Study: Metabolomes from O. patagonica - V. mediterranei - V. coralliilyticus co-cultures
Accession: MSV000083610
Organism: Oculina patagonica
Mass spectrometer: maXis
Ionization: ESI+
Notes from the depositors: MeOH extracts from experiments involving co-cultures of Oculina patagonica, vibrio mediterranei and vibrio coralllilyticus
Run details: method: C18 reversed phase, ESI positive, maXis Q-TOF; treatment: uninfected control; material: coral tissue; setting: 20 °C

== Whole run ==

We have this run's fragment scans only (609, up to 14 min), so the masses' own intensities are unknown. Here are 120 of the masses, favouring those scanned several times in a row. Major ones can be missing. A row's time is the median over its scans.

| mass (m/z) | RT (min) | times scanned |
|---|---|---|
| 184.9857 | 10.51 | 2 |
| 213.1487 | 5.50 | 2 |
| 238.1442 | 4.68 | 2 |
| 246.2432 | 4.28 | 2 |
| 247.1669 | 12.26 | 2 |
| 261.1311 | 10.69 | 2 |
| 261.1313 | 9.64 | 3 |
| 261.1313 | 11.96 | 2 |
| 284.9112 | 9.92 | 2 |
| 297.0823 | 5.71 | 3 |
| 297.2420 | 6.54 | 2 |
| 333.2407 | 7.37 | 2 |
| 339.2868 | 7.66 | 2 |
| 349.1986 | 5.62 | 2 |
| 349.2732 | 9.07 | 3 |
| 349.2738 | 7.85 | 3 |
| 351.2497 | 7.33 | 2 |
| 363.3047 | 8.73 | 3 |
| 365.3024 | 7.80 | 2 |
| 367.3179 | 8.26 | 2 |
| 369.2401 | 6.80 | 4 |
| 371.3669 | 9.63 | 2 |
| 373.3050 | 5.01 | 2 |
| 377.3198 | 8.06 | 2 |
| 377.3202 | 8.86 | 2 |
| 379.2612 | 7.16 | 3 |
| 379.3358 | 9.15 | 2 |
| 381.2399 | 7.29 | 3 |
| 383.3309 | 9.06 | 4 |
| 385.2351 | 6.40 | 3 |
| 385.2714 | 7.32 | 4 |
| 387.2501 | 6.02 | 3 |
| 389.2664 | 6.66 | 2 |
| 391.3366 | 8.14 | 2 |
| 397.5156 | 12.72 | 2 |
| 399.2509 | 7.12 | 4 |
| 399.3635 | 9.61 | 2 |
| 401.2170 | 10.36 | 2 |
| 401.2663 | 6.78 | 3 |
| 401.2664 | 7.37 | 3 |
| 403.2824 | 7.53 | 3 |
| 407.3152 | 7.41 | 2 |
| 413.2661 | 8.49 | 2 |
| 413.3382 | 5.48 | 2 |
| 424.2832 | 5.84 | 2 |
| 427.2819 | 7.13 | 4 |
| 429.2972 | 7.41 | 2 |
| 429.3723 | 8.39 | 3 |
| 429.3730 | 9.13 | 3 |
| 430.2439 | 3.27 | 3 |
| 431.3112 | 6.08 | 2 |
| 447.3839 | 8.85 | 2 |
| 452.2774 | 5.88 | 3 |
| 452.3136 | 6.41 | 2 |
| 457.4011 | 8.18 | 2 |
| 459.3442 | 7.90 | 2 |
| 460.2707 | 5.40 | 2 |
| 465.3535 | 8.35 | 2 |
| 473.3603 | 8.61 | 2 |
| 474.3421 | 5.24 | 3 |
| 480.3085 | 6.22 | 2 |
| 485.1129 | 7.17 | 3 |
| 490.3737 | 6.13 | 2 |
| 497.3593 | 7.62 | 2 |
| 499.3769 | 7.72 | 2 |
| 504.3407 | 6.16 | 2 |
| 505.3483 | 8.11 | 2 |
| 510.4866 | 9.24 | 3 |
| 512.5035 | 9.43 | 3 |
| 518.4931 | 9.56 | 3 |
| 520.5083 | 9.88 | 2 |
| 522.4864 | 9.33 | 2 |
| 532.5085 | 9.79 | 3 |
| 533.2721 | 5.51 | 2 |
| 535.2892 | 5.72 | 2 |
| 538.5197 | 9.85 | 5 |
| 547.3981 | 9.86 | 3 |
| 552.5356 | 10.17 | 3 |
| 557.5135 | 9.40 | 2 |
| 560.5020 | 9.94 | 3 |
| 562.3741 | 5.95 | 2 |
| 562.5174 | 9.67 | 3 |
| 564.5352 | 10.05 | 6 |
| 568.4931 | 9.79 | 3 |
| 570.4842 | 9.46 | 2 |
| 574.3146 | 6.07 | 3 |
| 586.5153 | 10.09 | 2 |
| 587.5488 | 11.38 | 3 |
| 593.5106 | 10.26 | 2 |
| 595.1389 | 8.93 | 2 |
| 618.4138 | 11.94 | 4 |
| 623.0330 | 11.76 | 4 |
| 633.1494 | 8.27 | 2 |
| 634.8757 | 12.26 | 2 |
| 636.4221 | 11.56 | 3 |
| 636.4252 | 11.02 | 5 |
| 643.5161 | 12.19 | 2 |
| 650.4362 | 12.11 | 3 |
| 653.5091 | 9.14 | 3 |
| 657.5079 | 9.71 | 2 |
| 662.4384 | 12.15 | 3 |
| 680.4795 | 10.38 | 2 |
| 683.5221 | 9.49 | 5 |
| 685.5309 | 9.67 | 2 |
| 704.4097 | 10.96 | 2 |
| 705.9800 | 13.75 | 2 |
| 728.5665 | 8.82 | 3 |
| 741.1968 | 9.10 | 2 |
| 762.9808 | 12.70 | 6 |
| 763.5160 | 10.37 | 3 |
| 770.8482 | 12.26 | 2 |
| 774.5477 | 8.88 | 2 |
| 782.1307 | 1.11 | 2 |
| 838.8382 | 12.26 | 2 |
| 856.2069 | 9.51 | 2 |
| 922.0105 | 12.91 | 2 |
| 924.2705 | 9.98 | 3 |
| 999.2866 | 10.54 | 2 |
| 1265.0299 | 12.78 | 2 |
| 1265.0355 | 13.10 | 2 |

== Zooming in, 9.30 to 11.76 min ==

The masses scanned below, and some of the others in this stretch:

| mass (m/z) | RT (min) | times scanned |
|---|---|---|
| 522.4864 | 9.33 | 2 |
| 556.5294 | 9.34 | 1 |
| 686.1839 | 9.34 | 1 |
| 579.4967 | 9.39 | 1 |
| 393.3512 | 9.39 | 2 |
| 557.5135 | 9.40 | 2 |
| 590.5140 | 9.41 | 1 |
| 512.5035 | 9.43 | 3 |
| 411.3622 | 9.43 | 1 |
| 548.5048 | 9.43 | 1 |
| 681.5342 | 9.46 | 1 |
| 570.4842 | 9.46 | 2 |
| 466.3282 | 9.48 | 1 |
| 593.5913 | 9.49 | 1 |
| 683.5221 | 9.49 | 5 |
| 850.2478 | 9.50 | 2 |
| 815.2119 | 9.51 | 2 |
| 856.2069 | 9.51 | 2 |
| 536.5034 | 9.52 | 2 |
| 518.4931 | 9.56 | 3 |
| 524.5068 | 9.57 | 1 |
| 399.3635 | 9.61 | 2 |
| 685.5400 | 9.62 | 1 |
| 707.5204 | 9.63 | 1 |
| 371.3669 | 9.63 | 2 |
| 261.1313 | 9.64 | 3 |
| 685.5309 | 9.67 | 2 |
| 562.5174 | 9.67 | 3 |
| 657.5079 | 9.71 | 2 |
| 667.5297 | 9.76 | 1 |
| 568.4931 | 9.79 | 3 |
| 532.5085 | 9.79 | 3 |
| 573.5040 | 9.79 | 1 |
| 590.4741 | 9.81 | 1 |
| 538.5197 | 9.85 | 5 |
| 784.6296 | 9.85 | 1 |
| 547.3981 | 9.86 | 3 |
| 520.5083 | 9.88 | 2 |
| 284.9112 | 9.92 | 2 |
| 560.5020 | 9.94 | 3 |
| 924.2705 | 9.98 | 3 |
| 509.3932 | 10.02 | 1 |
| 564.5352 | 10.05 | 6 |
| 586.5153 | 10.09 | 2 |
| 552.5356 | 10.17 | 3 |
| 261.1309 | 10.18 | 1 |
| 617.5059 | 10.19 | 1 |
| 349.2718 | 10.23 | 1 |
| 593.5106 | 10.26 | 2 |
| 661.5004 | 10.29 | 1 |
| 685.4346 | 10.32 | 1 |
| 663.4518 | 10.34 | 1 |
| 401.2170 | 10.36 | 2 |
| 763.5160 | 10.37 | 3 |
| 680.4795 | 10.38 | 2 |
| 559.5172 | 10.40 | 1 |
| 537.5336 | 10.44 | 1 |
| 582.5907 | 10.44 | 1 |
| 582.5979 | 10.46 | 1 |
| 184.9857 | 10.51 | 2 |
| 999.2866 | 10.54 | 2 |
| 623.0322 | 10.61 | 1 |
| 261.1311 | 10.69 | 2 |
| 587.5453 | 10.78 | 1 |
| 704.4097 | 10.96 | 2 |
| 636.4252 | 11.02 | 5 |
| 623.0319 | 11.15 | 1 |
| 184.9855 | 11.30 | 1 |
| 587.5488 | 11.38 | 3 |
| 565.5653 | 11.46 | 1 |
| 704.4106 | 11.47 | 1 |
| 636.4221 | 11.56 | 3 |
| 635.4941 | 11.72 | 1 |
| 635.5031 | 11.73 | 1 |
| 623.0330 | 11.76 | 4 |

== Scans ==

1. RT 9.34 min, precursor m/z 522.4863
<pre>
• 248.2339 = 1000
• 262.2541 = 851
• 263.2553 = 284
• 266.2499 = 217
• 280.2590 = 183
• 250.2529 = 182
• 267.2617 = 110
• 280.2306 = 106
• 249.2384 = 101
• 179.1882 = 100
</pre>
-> Best ion formula, uncertain: C33H64NO3+. Some main peaks are unassigned, so the spectrum may be mixed.

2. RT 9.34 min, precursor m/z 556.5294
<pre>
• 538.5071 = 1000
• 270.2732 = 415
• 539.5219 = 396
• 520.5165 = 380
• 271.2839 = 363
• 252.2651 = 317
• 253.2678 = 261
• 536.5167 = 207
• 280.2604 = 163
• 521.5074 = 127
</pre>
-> Best ion formula, uncertain: C34H70NO4+. Some main peaks are unassigned, so the spectrum may be mixed.

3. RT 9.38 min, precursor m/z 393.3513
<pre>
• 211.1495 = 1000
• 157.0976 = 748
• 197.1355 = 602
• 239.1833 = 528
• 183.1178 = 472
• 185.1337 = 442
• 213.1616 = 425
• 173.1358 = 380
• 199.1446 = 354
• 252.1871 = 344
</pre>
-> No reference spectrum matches. No formula scored well.

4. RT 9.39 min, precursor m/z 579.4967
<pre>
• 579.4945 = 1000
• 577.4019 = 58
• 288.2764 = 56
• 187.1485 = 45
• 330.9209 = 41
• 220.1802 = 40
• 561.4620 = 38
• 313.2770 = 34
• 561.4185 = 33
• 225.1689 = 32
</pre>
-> Best ion formula, uncertain: C34H68NaO5+. Another ion of the same compound would help confirm this.

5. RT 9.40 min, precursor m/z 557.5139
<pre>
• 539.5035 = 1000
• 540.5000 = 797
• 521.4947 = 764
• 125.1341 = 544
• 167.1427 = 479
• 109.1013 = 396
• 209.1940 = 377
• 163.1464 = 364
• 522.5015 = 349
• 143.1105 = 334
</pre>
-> Best ion formula, uncertain: C34H69O5+. Some main peaks are unassigned, so the spectrum may be mixed.

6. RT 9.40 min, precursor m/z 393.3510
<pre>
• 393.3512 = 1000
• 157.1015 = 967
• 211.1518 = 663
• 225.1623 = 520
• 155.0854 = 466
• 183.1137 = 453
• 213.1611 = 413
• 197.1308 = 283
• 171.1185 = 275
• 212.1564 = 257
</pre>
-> Best ion formula, uncertain: C29H45+.

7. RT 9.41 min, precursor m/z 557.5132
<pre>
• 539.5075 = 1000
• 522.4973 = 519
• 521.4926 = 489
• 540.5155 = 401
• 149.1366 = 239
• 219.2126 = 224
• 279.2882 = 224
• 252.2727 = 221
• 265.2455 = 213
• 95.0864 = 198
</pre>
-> Best ion formula, uncertain: C34H69O5+.

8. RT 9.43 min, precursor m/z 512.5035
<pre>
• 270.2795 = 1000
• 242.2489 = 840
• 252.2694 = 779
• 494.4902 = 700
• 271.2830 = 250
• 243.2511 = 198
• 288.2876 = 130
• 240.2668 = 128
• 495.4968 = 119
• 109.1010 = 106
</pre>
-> Likely formula C32H65NO3 ([M+H]+, ion C32H66NO3+). Confidence 0.96. Class: Sphingolipids.
Fragment ions: 494.4902: C32H64NO2+ (loss of H2O); 288.2876: C17H38NO2+; 270.2795: C17H36NO+; 252.2694: C17H34N+; 242.2489: C15H32NO+; 240.2668: C16H34N+; 109.1010: C8H13+

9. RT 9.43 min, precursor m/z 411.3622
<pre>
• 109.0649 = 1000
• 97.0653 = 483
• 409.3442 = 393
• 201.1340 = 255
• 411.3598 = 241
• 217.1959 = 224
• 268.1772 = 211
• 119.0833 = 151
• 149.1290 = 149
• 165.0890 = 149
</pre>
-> Best ion formula, uncertain: C29H47O+. Some main peaks are unassigned, so the spectrum may be mixed.

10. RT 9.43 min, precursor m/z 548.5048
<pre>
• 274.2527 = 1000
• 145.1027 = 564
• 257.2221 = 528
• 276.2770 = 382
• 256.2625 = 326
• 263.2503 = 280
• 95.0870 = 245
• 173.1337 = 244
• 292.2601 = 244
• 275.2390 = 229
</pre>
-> Ion formula C35H66NO3+; adduct and structure open. This scan alone may not settle the call.

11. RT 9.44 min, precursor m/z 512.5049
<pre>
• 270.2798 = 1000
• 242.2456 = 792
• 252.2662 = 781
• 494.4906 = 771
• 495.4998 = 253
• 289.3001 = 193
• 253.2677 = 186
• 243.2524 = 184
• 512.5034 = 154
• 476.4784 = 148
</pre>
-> Ion formula C32H66NO3+; adduct and structure open. This scan alone may not settle the call.

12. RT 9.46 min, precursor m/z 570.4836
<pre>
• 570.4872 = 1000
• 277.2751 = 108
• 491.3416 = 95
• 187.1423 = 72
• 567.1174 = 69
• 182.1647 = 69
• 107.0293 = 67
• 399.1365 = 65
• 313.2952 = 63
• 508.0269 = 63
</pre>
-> Best ion formula, uncertain: C35H65NNaO3+. Another ion of the same compound would help confirm this.

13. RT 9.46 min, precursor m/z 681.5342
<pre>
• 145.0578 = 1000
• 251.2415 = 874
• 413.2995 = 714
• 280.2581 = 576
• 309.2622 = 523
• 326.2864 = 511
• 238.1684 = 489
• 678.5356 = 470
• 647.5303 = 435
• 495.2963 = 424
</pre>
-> Best ion formula, uncertain: C39H73N2O7+. This scan alone may not settle the call.

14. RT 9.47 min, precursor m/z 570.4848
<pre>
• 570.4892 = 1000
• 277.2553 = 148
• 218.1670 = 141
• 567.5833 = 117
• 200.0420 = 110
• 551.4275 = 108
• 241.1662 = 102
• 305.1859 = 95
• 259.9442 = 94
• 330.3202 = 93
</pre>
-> Ion formula C35H65NNaO3+; adduct and structure open. Another ion of the same compound would help confirm this.

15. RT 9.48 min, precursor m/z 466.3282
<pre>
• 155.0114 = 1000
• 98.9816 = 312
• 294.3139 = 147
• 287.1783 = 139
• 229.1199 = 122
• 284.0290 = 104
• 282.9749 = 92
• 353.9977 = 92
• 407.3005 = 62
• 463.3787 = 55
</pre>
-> Best ion formula, uncertain: C23H49NO6P+. Confidence 0.71.
Fragment ions: 294.3139: C20H40N+; 229.1199: C8H22O5P+; 155.0114: C3H8O5P+

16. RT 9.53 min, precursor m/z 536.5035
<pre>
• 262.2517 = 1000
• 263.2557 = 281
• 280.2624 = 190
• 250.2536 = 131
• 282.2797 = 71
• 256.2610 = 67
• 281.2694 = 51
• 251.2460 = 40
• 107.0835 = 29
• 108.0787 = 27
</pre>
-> Tentatively the lipid Cer 34:2;O2 (C34H65NO3, [M+H]+). Confidence 0.52.
Fragment ions: 282.2797: C18H36NO+; 280.2624: C18H34NO+; 262.2517: C18H32N+; 250.2536: C17H32N+

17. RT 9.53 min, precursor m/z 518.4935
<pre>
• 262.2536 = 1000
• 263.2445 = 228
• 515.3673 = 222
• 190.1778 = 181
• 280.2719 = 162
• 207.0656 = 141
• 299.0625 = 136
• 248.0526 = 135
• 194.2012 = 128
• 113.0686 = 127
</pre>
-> Comes out with scan 16, and together they fit one molecule, C34H65NO3, as [M+H]+ there and [M+H-H2O]+ here. So this ion is probably C34H64NO2+.

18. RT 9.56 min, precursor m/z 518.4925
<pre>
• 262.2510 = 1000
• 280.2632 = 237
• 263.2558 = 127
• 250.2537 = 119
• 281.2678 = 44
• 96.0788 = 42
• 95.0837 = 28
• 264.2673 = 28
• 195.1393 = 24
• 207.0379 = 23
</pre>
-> Elutes with scan 16, and the two masses fit one molecule, C34H65NO3, as [M+H]+ there and [M+H-H2O]+ here. The ion is then C34H64NO2+.
Fragment ions: 280.2632: C18H34NO+; 262.2510: C18H32N+; 250.2537: C17H32N+

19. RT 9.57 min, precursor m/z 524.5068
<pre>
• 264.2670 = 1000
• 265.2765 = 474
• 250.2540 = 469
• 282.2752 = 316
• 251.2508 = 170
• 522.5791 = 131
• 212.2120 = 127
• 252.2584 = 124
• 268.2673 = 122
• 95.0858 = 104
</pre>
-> Likely formula C33H65NO3 ([M+H]+, ion C33H66NO3+). This scan alone may not settle the call. Confidence 0.76.
Fragment ions: 264.2670: C18H34N+; 250.2540: C17H32N+; 95.0858: C7H11+

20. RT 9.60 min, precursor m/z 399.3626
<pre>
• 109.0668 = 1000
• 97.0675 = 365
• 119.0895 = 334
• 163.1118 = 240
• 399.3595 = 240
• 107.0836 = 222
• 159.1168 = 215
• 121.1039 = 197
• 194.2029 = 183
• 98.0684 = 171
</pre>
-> Best ion formula, uncertain: C28H47O+. Some main peaks are unassigned, so the spectrum may be mixed.

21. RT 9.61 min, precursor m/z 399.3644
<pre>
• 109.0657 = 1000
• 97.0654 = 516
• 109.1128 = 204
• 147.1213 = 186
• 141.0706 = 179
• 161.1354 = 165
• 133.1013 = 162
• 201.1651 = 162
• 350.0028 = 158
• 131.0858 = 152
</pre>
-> Best ion formula, uncertain: C28H47O+. Confidence 0.83. Class: Steroids and steroid derivatives. This scan alone may not settle the call.
Possible structures for C28H46O [M+H]+ (probability): Dihydrotachysterol, CC1CCC(O)CC1=CC=C1CCCC2(C)C1CCC2C(C)C=CC(C)C(C)C (0.17); CCC(C)CCCC(C)C1CCC2C3CCC4=CC(=O)CCC4(C)C3CCC12C (0.10); CC(C)CCCC(C)C1CCC2C3C(C)CC4=CC(=O)CCC4(C)C3CCC12C (0.04); campest-4-en-3-one, CC(C)C(C)CCC(C)C1CCC2C3CCC4=CC(=O)CCC4(C)C3CCC12C (0.03); none of these (0.66)
Fragment ions: 201.1651: C15H21+; 141.0706: C11H9+; 133.1013: C10H13+; 131.0858: C10H11+; 109.0657: C7H9O+; 97.0654: C6H9O+

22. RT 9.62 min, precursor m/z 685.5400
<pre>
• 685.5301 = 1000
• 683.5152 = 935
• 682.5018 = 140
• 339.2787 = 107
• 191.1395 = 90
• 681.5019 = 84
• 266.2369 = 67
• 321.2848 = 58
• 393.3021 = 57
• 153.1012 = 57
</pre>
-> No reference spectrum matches. No formula scored well.

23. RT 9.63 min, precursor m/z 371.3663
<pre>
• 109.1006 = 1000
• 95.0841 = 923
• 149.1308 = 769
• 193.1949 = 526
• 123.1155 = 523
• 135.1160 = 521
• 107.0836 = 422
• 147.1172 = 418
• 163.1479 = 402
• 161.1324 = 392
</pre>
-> Best ion formula, uncertain: C27H47+. Confidence 0.57.
Fragment ions: 193.1949: C14H25+; 163.1479: C12H19+; 161.1324: C12H17+; 147.1172: C11H15+; 135.1160: C10H15+; 109.1006: C8H13+

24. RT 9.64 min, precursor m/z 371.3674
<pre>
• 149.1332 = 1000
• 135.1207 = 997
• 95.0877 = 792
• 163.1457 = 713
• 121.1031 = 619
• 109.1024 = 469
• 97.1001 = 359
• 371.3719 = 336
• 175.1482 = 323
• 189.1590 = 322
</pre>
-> Best ion formula, uncertain: C27H47+. Some main peaks are unassigned, so the spectrum may be mixed.

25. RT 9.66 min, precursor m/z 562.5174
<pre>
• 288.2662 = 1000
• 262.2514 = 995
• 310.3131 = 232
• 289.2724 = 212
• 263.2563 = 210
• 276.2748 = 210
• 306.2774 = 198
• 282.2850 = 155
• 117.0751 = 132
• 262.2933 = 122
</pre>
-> Best ion formula, uncertain: C36H68NO3+. Confidence 0.59.
Fragment ions: 310.3131: C20H40NO+; 306.2774: C20H36NO+; 262.2514: C18H32N+

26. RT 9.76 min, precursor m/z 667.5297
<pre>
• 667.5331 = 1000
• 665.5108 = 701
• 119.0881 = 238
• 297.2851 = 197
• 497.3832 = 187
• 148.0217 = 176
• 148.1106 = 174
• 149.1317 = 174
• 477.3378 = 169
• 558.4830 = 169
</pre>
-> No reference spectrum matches. No formula scored well.

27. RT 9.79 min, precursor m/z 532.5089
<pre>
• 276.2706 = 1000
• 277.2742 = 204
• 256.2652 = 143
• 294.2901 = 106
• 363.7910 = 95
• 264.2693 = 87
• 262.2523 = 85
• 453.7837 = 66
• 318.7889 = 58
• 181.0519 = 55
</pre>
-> Ion formula C35H66NO2+; adduct and structure open. Confidence 0.98.
Fragment ions: 276.2706: C19H34N+; 264.2693: C18H34N+; 262.2523: C18H32N+; 256.2652: C16H34NO+

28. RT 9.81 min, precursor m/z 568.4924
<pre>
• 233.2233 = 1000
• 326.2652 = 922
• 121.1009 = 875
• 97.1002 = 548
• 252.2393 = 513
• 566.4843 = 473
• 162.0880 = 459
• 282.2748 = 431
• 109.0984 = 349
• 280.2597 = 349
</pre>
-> Best ion formula, uncertain: C34H66NO5+. Some main peaks are unassigned, so the spectrum may be mixed.

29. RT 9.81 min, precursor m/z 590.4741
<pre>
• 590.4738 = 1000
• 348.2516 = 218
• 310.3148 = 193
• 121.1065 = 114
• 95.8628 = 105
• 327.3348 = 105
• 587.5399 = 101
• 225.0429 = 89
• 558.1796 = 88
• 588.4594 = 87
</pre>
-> Best ion formula, uncertain: C34H65NNaO5+. Another ion of the same compound would help confirm this.

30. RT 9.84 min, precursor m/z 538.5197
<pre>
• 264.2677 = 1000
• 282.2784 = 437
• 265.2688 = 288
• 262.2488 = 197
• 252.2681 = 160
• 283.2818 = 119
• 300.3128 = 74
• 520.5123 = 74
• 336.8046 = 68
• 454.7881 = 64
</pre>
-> [M+H]+ of Cer 18:1;O2/16:0, C34H67NO3 (rule-based lipid annotation).
Fragment ions: 520.5123: C34H66NO2+ (loss of H2O); 282.2784: C18H36NO+; 264.2677: C18H34N+; 252.2681: C17H34N+

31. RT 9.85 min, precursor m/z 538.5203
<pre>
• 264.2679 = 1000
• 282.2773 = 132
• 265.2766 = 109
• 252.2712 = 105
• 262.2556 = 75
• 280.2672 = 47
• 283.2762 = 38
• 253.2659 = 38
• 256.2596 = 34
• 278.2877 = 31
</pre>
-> Fragments are those of a ceramide. Mass fits Cer 18:1;O2/16:0, C34H67NO3, as [M+H]+.
Fragment ions: 282.2773: C18H36NO+; 264.2679: C18H34N+

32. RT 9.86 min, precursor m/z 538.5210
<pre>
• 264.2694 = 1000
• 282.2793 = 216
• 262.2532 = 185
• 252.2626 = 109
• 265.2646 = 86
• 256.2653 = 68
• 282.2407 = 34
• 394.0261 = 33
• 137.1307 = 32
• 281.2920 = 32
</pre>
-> The fragments point to ceramide: Cer 18:1;O2/16:0, C34H67NO3, [M+H]+.
Fragment ions: 282.2793: C18H36NO+; 264.2694: C18H34N+; 262.2532: C18H32N+; 256.2653: C16H34NO+

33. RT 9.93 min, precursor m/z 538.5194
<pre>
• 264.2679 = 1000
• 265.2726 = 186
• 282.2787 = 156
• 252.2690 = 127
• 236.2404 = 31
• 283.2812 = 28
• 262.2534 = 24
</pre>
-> Lipid: Cer 18:1;O2/16:0 (C34H67NO3, [M+H]+).
Fragment ions: 282.2787: C18H36NO+; 264.2679: C18H34N+; 252.2690: C17H34N+

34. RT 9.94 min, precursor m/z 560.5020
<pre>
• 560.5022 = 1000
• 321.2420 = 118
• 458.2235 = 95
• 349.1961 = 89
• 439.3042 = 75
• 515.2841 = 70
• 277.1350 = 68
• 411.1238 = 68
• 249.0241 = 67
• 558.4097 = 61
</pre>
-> Ion formula C34H67NNaO3+; adduct and structure open. Another ion of the same compound would help confirm this.

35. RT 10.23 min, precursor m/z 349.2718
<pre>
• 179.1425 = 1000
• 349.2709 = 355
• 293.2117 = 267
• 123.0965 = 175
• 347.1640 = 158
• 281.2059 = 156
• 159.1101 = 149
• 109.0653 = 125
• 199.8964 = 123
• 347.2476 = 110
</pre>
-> Likely formula C22H36O3 ([M+H]+, ion C22H37O3+). This scan alone may not settle the call. Confidence 0.89.
Possible structures for C22H36O3 [M+H]+ (probability): 12,15-Epoxy-13,14-dimethyleicosa-10,12,14-trienoic acid, CCCCCc1oc(C=CCCCCCCCCC(=O)O)c(C)c1C (0.45); 10-(4-octylfuran-3-yl)dec-8-enoic acid, CCCCCCCCc1cocc1CC=CCCCCCCC(=O)O (0.04); none of these (0.51)
Fragment ions: 349.2709: C22H37O3+ (precursor); 293.2117: C18H29O3+ (loss of C4H8); 179.1425: C12H19O+; 109.0653: C7H9O+

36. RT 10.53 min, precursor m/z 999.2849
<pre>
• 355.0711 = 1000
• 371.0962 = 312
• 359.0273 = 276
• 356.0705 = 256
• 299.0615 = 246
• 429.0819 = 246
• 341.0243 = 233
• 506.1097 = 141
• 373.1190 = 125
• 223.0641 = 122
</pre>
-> Reads as siloxane background ion. This scan alone may not settle the call. Confidence 0.93.

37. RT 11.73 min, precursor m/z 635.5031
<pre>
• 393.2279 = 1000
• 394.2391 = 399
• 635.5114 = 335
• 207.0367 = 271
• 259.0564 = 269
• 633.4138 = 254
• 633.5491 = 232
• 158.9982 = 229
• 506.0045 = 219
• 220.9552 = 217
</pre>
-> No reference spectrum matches. Candidate ion formulas, none certain: C34H71N2O6S+ 0.09.

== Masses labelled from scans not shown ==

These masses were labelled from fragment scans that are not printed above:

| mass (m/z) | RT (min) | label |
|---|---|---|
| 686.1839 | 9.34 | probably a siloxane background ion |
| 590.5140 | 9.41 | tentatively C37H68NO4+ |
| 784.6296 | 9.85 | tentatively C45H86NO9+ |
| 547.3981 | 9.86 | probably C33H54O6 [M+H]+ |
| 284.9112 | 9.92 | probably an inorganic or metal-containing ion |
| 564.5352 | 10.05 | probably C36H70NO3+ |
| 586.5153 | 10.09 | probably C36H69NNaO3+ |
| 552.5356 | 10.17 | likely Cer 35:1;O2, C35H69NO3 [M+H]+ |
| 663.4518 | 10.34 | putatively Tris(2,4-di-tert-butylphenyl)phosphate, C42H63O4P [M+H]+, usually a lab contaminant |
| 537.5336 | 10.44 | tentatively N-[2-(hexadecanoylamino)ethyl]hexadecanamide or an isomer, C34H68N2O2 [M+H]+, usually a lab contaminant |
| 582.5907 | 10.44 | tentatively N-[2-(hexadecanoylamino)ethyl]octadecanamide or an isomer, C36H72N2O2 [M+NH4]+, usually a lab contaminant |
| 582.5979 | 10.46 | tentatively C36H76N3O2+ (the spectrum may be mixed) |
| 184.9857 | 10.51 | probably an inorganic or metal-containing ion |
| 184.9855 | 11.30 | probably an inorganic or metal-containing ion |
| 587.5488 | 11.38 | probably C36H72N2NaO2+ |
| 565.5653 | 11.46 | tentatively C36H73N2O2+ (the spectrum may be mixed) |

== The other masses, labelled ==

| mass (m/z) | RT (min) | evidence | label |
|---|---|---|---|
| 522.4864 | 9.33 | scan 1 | tentatively C33H64NO3+ (the spectrum may be mixed) |
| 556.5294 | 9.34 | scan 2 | tentatively C34H70NO4+ (the spectrum may be mixed) |
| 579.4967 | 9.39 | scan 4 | tentatively C34H68NaO5+ |
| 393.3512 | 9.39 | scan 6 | tentatively C29H45+ |
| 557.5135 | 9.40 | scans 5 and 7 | tentatively C34H69O5+ (the spectrum may be mixed) |
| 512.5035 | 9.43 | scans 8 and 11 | probably C32H65NO3 [M+H]+ |
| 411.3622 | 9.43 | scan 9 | tentatively C29H47O+ (the spectrum may be mixed) |
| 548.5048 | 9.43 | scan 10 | probably C35H66NO3+ |
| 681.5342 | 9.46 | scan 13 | tentatively C39H73N2O7+ |
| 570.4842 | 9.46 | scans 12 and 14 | tentatively C35H65NNaO3+ |
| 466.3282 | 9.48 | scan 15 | tentatively C23H49NO6P+ |
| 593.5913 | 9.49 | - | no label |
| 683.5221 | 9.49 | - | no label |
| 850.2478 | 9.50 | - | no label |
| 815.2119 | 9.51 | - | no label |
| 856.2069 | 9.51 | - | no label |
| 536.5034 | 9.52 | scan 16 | tentatively Cer 34:2;O2, C34H65NO3 [M+H]+ |
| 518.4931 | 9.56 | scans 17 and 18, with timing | probably [M+H-H2O]+ of the molecule that gives 536.5034 (tentatively Cer 34:2;O2) |
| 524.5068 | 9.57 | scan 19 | probably C33H65NO3 [M+H]+ |
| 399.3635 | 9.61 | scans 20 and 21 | tentatively C28H47O+ (the spectrum may be mixed) |
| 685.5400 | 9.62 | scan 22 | no label |
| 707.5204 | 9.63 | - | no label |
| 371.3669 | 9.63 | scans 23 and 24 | tentatively C27H47+ |
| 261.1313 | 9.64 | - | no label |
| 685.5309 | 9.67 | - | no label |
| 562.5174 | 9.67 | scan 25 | tentatively C36H68NO3+ |
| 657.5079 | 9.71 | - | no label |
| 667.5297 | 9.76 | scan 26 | no label |
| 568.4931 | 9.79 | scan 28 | tentatively C34H66NO5+ (the spectrum may be mixed) |
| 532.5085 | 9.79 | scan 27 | C35H66NO2+ |
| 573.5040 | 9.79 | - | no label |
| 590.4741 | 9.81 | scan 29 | tentatively C34H65NNaO5+ |
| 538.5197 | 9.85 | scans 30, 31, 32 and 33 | Cer 18:1;O2/16:0, C34H67NO3 [M+H]+ |
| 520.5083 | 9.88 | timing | probably [M+H-H2O]+ of the molecule that gives 538.5197 (Cer 18:1;O2/16:0) |
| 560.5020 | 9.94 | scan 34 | probably C34H67NNaO3+ |
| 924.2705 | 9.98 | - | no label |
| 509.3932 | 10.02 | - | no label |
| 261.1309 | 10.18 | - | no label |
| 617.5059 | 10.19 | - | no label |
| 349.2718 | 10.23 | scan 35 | probably C22H36O3 [M+H]+ |
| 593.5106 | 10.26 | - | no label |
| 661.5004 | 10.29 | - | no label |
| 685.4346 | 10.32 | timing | probably [M+Na]+ of the molecule that gives 663.4518 (putatively Tris(2,4-di-tert-butylphenyl)phosphate), usually a lab contaminant |
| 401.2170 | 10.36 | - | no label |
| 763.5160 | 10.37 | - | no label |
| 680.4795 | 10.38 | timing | probably [M+NH4]+ of the molecule that gives 663.4518 (putatively Tris(2,4-di-tert-butylphenyl)phosphate), usually a lab contaminant |
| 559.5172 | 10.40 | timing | probably [M+Na]+ of the molecule that gives 537.5336 (tentatively N-[2-(hexadecanoylamino)ethyl]hexadecanamide or an isomer), usually a lab contaminant |
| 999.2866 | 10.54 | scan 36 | probably a siloxane background ion |
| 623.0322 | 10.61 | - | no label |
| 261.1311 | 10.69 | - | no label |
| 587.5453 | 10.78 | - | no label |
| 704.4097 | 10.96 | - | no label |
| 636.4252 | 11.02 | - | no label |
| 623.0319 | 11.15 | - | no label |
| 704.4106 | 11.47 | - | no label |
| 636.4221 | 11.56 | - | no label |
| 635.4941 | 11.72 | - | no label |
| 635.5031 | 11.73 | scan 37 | no label |
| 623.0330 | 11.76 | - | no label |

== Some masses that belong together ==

- At 9.52 min, 2 masses probably come from one molecule, tentatively Cer 34:2;O2 (C34H65NO3): 536.5034 [M+H]+ and 518.4931 [M+H-H2O]+.
- At 9.85 min, 2 masses probably come from one molecule, Cer 18:1;O2/16:0 (C34H67NO3): 538.5197 [M+H]+ and 520.5083 [M+H-H2O]+.
- At 10.34 min, 3 masses probably come from one molecule, putatively Tris(2,4-di-tert-butylphenyl)phosphate (C42H63O4P), usually a lab contaminant: 663.4518 [M+H]+, 685.4346 [M+Na]+ and 680.4795 [M+NH4]+.
- At 10.44 min, 2 masses probably come from one molecule, tentatively N-[2-(hexadecanoylamino)ethyl]hexadecanamide or an isomer (C34H68N2O2), usually a lab contaminant: 537.5336 [M+H]+ and 559.5172 [M+Na]+.